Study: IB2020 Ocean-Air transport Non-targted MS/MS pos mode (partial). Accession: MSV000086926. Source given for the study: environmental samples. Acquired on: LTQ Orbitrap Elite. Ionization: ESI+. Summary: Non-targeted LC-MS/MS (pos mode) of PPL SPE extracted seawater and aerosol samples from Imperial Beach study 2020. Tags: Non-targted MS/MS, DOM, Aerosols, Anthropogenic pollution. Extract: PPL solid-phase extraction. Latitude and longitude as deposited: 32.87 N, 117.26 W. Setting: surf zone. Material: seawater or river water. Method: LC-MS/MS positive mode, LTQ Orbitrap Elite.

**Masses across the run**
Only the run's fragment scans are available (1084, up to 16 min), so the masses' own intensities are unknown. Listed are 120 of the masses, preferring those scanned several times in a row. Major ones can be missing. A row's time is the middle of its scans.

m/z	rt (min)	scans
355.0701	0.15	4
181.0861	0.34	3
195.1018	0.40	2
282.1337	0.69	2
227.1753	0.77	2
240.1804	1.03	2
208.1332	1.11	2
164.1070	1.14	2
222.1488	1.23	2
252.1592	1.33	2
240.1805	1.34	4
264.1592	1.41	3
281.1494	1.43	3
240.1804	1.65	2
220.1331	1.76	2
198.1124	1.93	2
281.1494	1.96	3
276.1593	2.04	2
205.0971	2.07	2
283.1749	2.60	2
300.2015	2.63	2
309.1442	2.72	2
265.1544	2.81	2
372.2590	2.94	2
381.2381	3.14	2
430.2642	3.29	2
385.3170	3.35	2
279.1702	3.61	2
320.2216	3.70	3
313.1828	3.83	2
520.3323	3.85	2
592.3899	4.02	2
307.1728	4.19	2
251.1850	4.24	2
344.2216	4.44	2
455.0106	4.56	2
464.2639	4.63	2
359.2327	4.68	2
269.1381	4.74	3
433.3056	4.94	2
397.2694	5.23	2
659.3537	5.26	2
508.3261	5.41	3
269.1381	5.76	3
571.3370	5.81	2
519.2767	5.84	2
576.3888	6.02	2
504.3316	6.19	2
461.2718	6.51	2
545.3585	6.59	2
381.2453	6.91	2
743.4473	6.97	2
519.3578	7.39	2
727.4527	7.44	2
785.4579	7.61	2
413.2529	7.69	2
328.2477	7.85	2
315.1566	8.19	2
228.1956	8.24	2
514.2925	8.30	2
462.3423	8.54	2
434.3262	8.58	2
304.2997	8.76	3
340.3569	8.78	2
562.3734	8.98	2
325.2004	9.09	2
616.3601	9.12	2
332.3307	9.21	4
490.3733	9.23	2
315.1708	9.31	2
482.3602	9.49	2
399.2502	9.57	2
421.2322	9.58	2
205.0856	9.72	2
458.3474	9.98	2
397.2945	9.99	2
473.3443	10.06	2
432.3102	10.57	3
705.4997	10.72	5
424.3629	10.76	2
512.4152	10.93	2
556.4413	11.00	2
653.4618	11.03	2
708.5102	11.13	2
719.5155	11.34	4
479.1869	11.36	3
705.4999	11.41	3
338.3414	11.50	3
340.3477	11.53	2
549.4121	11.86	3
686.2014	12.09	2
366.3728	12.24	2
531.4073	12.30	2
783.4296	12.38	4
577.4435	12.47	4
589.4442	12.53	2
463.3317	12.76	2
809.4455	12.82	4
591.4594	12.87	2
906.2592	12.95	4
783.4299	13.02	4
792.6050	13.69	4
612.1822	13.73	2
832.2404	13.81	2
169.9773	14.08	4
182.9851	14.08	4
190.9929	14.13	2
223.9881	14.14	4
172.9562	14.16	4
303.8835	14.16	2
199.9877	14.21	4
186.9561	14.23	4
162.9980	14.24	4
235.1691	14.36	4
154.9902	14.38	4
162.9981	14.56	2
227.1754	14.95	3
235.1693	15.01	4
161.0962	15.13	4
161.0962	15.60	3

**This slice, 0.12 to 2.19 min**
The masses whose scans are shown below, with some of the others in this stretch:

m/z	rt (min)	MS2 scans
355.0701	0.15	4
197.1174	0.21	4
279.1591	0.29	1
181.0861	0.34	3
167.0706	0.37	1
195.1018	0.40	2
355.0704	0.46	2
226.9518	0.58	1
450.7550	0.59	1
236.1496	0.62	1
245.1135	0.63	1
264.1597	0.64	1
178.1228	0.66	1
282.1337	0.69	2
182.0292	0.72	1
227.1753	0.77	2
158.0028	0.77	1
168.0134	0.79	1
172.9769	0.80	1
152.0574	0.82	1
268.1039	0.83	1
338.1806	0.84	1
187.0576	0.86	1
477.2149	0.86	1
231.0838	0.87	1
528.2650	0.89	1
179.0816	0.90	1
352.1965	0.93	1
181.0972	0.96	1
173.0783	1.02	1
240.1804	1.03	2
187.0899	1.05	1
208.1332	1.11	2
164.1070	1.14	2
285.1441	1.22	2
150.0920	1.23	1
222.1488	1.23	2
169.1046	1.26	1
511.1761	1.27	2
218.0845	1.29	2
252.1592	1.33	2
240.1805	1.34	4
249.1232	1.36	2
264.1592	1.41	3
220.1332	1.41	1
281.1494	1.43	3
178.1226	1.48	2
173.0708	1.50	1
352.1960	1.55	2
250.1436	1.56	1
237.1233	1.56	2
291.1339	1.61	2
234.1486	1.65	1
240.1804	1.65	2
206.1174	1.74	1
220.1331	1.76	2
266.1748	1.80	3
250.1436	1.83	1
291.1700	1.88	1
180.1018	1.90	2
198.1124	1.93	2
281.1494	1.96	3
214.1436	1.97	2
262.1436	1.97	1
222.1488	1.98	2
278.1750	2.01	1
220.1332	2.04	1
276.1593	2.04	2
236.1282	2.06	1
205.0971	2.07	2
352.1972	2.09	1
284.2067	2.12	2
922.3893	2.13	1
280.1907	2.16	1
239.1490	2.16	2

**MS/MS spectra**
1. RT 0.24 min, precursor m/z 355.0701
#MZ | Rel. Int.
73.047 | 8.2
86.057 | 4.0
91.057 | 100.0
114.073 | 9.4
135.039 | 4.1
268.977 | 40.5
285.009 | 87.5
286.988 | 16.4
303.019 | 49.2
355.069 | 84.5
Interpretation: Likely siloxane background ion. A better scan would help confirm this.

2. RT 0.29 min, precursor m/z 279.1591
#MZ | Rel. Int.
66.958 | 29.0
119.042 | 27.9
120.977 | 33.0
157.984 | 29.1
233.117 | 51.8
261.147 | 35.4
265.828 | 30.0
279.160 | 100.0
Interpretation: Ion formula probably C16H23O4+.

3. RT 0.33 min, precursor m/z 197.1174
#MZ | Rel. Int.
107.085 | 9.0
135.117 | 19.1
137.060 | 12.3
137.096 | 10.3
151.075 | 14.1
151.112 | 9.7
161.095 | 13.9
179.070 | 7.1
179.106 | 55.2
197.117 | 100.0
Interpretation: Likely Loliolide, CC1(C)CC(O)CC2(C)OC(=O)C=C12 or a close isomer (C11H16O3, [M+H]+).
Chance of each structure for C11H16O3 [M+H]+:
  Loliolide, CC1(C)CC(O)CC2(C)OC(=O)C=C12, p=41%
  not listed, p=59%
Fragment ions:
  m/z 107.085 C8H11+
  m/z 135.117 C10H15+
  m/z 137.060 C8H9O2+
  m/z 137.096 C9H13O+
  m/z 151.075 C9H11O2+
  m/z 161.095 C11H13O+
  m/z 179.106 C11H15O2+
  m/z 197.117 precursor

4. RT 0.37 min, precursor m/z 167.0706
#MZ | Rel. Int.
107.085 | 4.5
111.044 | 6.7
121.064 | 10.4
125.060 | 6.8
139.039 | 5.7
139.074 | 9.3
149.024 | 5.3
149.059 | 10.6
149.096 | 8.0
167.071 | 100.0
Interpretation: C9H11O3+; most likely C9H10O3 as [M+H]+. No structure assigned.
Fragment ions:
  m/z 111.044 C6H7O2+
  m/z 121.064 C8H9O+
  m/z 125.060 C7H9O2+
  m/z 139.039 C7H7O3+
  m/z 139.074 C8H11O2+
  m/z 149.059 C9H9O2+
  m/z 167.071 precursor

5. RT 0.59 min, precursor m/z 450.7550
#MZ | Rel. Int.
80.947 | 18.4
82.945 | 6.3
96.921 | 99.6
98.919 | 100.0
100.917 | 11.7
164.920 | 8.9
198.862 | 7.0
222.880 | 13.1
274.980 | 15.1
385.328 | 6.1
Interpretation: Likely inorganic or metal-containing ion.

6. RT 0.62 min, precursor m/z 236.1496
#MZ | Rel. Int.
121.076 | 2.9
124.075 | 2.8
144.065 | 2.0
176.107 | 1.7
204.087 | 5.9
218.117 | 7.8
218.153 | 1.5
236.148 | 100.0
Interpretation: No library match. No formula scored well. By mass alone: 121.076 C7H9N2+.

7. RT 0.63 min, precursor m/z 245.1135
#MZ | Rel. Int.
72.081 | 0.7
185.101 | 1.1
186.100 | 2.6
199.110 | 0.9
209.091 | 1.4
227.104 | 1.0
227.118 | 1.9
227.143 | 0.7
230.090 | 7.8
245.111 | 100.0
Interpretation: C10H17N2O5+; most likely C10H16N2O5 as [M+H]+. No structure assigned. A better scan would help confirm this.
Chance of each structure for C10H16N2O5 [M+H]+:
  Palythine, COC1=C(N)CC(O)(CO)CC1=NCC(=O)O, p=47%
  not listed, p=53%
Fragment ions:
  m/z 72.081 C4H10N+
  m/z 209.091 C10H13N2O3+
  m/z 230.090 C9H14N2O5+•
  m/z 245.111 precursor

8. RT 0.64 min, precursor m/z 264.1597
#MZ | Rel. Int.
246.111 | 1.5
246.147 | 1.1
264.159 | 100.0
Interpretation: The ion is C15H22NO3+. A better scan would help confirm this.

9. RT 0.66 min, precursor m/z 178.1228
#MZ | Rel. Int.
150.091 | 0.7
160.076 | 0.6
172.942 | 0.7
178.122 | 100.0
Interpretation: Ion formula probably C11H16NO+. A better scan would help confirm this.

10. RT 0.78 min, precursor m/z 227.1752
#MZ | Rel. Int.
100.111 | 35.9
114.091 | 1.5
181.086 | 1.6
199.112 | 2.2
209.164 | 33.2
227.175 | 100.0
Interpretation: C12H23N2O2+; most likely C12H22N2O2 as [M+H]+. No structure assigned.
Chance of each structure for C12H22N2O2 [M+H]+:
  1,8-diazacyclotetradeca-7,14-diene-7,14-diol, OC1=NCCCCCC(O)=NCCCCC1, p=42%
  1,8-diazacyclotetradecane-2,7-dione, O=C1CCCCC(=O)NCCCCCCN1, p=11%
  6-(3,4,5,6-tetrahydro-2H-azepin-7-ylamino)hexanoic acid, O=C(O)CCCCCNC1=NCCCCC1, p=6%
  not listed, p=41%
Fragment ions:
  m/z 100.111 C6H14N+
  m/z 114.091 C6H12NO+
  m/z 209.164 C12H21N2O+
  m/z 227.175 precursor

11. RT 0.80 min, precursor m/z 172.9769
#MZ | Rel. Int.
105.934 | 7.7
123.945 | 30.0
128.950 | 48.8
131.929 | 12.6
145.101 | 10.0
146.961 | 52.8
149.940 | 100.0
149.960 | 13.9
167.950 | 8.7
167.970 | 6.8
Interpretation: Likely inorganic or metal-containing ion.

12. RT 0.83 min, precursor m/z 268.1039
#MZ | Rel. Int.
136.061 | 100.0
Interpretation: [M+H]+ of C10H13N5O4, probably Adenosine, Nc1ncnc2c1ncn2C1OC(CO)C(O)C1O. A better scan would help confirm this.
Chance of each structure for C10H13N5O4 [M+H]+:
  Adenosine, Nc1ncnc2c1ncn2C1OC(CO)C(O)C1O, p=70%
  not listed, p=30%
Fragment ions:
  m/z 136.061 C5H6N5+ protonated adenine

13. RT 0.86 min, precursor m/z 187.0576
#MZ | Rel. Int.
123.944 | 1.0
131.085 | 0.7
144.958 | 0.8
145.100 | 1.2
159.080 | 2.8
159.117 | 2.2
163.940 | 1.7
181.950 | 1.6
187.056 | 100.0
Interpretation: Likely inorganic or metal-containing ion. A better scan would help confirm this.

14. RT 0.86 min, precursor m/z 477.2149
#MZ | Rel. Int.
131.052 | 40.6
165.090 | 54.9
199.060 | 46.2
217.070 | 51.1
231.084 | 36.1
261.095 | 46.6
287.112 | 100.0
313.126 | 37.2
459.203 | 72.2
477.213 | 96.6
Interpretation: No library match. Tentative formulas, best first: C22H37O9S+, score 0.27. Mass differences fit H2O to 459.203. By mass alone: 165.090 C10H13O2+.

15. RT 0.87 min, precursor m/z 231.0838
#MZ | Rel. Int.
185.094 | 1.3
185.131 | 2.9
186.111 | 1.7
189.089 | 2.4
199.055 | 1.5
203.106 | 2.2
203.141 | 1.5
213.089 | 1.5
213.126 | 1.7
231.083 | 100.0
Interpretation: The ion is C8H16NaO6+. Another ion of the same compound would help confirm this.

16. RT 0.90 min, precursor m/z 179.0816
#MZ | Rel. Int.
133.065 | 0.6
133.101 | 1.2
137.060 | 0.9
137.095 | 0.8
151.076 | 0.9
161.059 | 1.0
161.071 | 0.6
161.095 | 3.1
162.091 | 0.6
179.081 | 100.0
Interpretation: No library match. No formula scored well. Mass differences fit H2O to 161.071.

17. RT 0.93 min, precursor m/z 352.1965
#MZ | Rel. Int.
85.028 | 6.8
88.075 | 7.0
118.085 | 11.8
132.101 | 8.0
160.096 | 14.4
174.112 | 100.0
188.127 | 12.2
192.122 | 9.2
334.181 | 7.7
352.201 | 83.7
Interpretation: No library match. Tentative formulas, best first: C15H30NO8+, score 0.80. Under C15H30NO8+: assigned ions: 192.122 C8H18NO4+, 188.127 C9H18NO3+, 174.112 C8H16NO3+, 160.096 C7H14NO3+, 85.028 C4H5O2+.

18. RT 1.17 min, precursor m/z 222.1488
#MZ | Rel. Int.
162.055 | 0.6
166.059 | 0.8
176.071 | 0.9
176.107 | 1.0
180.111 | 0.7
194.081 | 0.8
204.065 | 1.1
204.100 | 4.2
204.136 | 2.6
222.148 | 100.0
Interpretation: Ion formula probably C13H20NO2+.

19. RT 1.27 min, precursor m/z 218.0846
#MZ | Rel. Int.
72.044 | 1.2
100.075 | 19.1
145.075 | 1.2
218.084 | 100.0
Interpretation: Ion formula probably C9H16NO3S+. Possibly formed in the source.
Fragment ions:
  m/z 72.044 C3H6NO+
  m/z 100.075 C5H10NO+
  m/z 218.084 precursor

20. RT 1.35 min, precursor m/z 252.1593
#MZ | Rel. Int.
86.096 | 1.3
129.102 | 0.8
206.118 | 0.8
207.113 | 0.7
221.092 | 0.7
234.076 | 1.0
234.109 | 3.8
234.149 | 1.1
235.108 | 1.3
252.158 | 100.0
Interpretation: Ion formula probably C14H22NO3+. The call may need more than this one scan.

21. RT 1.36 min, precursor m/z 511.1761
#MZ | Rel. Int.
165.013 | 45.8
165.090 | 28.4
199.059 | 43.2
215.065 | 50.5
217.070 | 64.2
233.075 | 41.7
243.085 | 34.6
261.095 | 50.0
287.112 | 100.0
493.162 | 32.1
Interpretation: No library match. No formula scored well.

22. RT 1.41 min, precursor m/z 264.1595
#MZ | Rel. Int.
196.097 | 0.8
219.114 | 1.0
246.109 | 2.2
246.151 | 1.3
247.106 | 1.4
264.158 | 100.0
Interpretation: The ion is C15H22NO3+. A better scan would help confirm this.

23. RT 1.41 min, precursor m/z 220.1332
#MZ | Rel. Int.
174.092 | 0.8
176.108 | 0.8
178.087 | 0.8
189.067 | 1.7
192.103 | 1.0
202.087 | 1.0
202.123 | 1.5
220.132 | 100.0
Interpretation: The ion is C13H18NO2+. A better scan would help confirm this.

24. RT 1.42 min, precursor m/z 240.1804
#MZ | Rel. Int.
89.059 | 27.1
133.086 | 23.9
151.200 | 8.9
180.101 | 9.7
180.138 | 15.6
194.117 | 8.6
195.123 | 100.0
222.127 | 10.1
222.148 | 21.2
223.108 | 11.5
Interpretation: C10H26NO5+; most likely C10H22O5 as [M+NH4]+. No structure assigned. Likely class: Organooxygen compounds. A better scan would help confirm this.
Chance of each structure for C10H22O5 [M+NH4]+:
  3,6,9,12-Tetraoxatetradecan-1-ol, CCOCCOCCOCCOCCO, p=35%
  not listed, p=65%
Fragment ions:
  m/z 89.059 C4H9O2+
  m/z 195.123 C8H19O5+

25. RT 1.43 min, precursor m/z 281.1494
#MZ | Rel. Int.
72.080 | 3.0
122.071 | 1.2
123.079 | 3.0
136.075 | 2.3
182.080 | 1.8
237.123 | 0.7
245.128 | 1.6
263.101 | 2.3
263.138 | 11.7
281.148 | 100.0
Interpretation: Ion formula probably C14H21N2O4+.
Fragment ions:
  m/z 72.080 C4H10N+
  m/z 136.075 C8H10NO+
  m/z 182.080 C9H12NO3+
  m/z 263.138 C14H19N2O3+
  m/z 281.148 precursor

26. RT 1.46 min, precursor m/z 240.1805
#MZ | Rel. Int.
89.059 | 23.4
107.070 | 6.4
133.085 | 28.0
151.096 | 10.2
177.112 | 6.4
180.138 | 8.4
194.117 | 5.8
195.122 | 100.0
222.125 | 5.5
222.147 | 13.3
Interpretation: C10H26NO5+; most likely C10H22O5 as [M+NH4]+. No structure assigned. Likely class: Organooxygen compounds. A better scan would help confirm this.
Chance of each structure for C10H22O5 [M+NH4]+:
  3,6,9,12-Tetraoxatetradecan-1-ol, CCOCCOCCOCCOCCO, p=35%
  not listed, p=65%
Fragment ions:
  m/z 89.059 C4H9O2+
  m/z 107.070 C4H11O3+
  m/z 151.096 C6H15O4+
  m/z 177.112 C8H17O4+
  m/z 195.122 C8H19O5+

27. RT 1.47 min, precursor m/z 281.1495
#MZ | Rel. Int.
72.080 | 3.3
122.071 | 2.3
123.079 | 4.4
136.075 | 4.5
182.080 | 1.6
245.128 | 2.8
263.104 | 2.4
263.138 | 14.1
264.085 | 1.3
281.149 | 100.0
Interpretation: Ion formula probably C14H21N2O4+.
Fragment ions:
  m/z 72.080 C4H10N+
  m/z 136.075 C8H10NO+
  m/z 182.080 C9H12NO3+
  m/z 245.128 C14H17N2O2+
  m/z 263.138 C14H19N2O3+
  m/z 281.149 precursor

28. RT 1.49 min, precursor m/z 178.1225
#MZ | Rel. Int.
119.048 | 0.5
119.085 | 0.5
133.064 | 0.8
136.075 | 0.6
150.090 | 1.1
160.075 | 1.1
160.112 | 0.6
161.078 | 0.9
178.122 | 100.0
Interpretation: The ion is C11H16NO+.
Fragment ions:
  m/z 119.048 C8H7O+
  m/z 119.085 C9H11+
  m/z 133.064 C9H9O+
  m/z 136.075 C8H10NO+
  m/z 150.090 C9H12NO+
  m/z 160.112 C11H14N+
  m/z 178.122 precursor

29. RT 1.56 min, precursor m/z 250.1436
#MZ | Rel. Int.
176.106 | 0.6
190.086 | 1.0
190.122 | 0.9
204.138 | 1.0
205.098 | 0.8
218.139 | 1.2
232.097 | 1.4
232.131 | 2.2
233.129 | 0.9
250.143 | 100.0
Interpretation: Ion formula probably C14H20NO3+.

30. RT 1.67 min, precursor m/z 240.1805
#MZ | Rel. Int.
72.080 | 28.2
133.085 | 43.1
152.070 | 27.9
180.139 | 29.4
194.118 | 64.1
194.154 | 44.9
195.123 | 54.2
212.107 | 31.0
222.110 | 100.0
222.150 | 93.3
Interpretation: The ion is C10H26NO5+. A better scan would help confirm this.

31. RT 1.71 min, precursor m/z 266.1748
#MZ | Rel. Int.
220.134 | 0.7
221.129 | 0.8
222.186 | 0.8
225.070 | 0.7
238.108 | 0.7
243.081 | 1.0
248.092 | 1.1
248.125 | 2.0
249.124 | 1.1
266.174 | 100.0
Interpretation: Ion formula probably C15H24NO3+. Another ion of the same compound would help confirm this.

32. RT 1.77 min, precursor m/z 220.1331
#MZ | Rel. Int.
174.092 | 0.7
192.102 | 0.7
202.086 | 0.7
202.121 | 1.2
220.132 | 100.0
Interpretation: C13H18NO2+; most likely C13H17NO2 as [M+H]+. No structure assigned.
Fragment ions:
  m/z 192.102 C11H14NO2+
  m/z 202.121 C13H16NO+
  m/z 220.132 precursor

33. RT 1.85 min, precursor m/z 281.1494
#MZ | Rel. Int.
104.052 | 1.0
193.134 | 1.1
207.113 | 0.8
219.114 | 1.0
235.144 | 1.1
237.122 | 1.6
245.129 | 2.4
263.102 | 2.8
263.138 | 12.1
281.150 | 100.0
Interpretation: The ion is C14H21N2O4+. A better scan would help confirm this.
Fragment ions:
  m/z 193.134 C11H17N2O+
  m/z 237.122 C12H17N2O3+
  m/z 263.138 C14H19N2O3+
  m/z 281.150 precursor

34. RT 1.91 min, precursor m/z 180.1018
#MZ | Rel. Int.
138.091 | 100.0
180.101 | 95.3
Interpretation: C10H14NO2+; most likely C10H13NO2 as [M+H]+. No structure assigned.
Fragment ions:
  m/z 138.091 C8H12NO+
  m/z 180.101 precursor

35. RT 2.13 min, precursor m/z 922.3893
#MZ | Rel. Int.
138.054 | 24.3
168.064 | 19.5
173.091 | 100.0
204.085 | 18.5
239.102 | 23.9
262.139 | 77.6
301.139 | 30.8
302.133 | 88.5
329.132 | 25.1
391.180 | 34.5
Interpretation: Likely (NAG)(anNAM)-AemA, CC(=O)NC1C(OC2C3COC(O3)C(NC(C)=O)C2OC(C)C(=O)NC(C)C(=O)NC(CCC(=O)NC(CCCC(N)C(=O)O)C(=O)NC(C)C(=O)O)C(=O)O)OC(CO)C(O)C1O or a close isomer (C37H59N7O20, [M+H]+). Likely class: Carboxylic acids and derivatives.
Chance of each structure for C37H59N7O20 [M+H]+:
  (NAG)(anNAM)-AemA, CC(=O)NC1C(OC2C3COC(O3)C(NC(C)=O)C2OC(C)C(=O)NC(C)C(=O)NC(CCC(=O)NC(CCCC(N)C(=O)O)C(=O)NC(C)C(=O)O)C(=O)O)OC(CO)C(O)C1O, p=23%
  CC(=O)NC1C(OC2C3COC(O3)C(NC(C)=O)C2OC(C)C(=O)NC(C)C(=O)NC(CCC(=O)O)C(=O)NC(CCCC(N)C(=O)O)C(=O)NC(C)C(=O)O)OC(CO)C(O)C1O, p=4%
  not listed, p=73%
Fragment ions:
  m/z 138.054 C7H8NO2+
  m/z 168.064 C8H10NO3+
  m/z 173.091 C7H13N2O3+
  m/z 204.085 C8H14NO5+
  m/z 262.139 C10H20N3O5+
  m/z 301.139 C14H17N6O2+
  m/z 302.133 C12H20N3O6+

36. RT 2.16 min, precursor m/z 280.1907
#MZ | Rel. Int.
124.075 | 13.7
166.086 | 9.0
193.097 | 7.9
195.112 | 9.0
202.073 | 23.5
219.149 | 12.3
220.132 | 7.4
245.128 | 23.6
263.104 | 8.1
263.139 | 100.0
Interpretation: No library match. No formula scored well. By mass alone: 166.086 C9H12NO2+, 124.075 C7H10NO+.

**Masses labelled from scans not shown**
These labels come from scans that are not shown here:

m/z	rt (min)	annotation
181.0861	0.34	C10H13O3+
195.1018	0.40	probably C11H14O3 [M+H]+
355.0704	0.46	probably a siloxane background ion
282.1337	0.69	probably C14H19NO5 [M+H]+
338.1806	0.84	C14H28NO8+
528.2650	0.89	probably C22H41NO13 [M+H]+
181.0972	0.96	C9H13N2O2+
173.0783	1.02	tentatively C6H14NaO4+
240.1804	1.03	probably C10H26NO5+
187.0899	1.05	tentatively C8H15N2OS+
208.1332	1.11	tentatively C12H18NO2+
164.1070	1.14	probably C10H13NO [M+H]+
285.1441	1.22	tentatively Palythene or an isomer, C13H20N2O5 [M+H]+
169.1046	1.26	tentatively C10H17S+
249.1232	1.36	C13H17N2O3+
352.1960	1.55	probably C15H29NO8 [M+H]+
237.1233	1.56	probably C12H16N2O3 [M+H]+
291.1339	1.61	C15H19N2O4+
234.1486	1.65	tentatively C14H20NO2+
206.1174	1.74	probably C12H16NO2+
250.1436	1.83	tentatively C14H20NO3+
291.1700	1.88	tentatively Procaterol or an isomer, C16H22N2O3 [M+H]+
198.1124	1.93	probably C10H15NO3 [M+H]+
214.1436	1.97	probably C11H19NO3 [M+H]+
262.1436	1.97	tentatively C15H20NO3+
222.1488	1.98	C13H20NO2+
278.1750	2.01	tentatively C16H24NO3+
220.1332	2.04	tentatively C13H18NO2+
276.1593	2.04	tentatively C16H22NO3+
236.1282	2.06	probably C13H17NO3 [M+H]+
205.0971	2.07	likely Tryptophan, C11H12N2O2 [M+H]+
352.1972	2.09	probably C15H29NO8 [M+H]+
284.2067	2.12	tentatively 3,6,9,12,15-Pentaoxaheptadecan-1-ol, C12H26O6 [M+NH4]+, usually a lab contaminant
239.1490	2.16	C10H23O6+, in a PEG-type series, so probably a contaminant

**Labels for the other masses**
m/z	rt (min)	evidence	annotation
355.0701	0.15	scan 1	probably a siloxane background ion
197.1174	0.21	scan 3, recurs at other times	likely Loliolide or an isomer, C11H16O3 [M+H]+ (perhaps background, or a peak's tail)
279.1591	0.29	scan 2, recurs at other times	tentatively C16H23O4+ (perhaps background, or a peak's tail)
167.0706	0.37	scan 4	probably C9H10O3 [M+H]+
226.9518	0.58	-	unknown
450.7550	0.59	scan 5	probably an inorganic or metal-containing ion
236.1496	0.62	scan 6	unknown
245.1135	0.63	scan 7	probably C10H16N2O5 [M+H]+
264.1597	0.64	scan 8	probably C15H22NO3+
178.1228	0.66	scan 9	tentatively C11H16NO+
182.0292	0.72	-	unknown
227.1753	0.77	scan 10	probably C12H22N2O2 [M+H]+
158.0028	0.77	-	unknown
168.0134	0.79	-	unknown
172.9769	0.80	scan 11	probably an inorganic or metal-containing ion
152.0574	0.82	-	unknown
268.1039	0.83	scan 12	likely Adenosine, C10H13N5O4 [M+H]+
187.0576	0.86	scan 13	probably an inorganic or metal-containing ion
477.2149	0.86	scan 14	unknown
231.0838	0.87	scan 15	probably C8H16NaO6+
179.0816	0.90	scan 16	unknown
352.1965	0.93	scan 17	unknown
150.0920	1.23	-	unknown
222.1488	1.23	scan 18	tentatively C13H20NO2+
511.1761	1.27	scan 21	unknown
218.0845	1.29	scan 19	tentatively C9H16NO3S+
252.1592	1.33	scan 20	tentatively C14H22NO3+
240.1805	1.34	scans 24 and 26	probably C10H22O5 [M+NH4]+
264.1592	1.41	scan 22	probably C15H22NO3+
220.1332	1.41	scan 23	probably C13H18NO2+
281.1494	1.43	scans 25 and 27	tentatively C14H21N2O4+
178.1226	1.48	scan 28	C11H16NO+
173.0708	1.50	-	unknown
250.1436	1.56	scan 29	tentatively C14H20NO3+
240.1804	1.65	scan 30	probably C10H26NO5+, in a PEG-type series, so probably a contaminant
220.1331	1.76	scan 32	probably C13H17NO2 [M+H]+
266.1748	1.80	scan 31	tentatively C15H24NO3+
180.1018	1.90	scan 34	probably C10H13NO2 [M+H]+
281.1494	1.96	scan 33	probably C14H21N2O4+
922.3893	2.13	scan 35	likely (NAG)(anNAM)-AemA or an isomer, C37H59N7O20 [M+H]+
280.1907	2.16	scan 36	unknown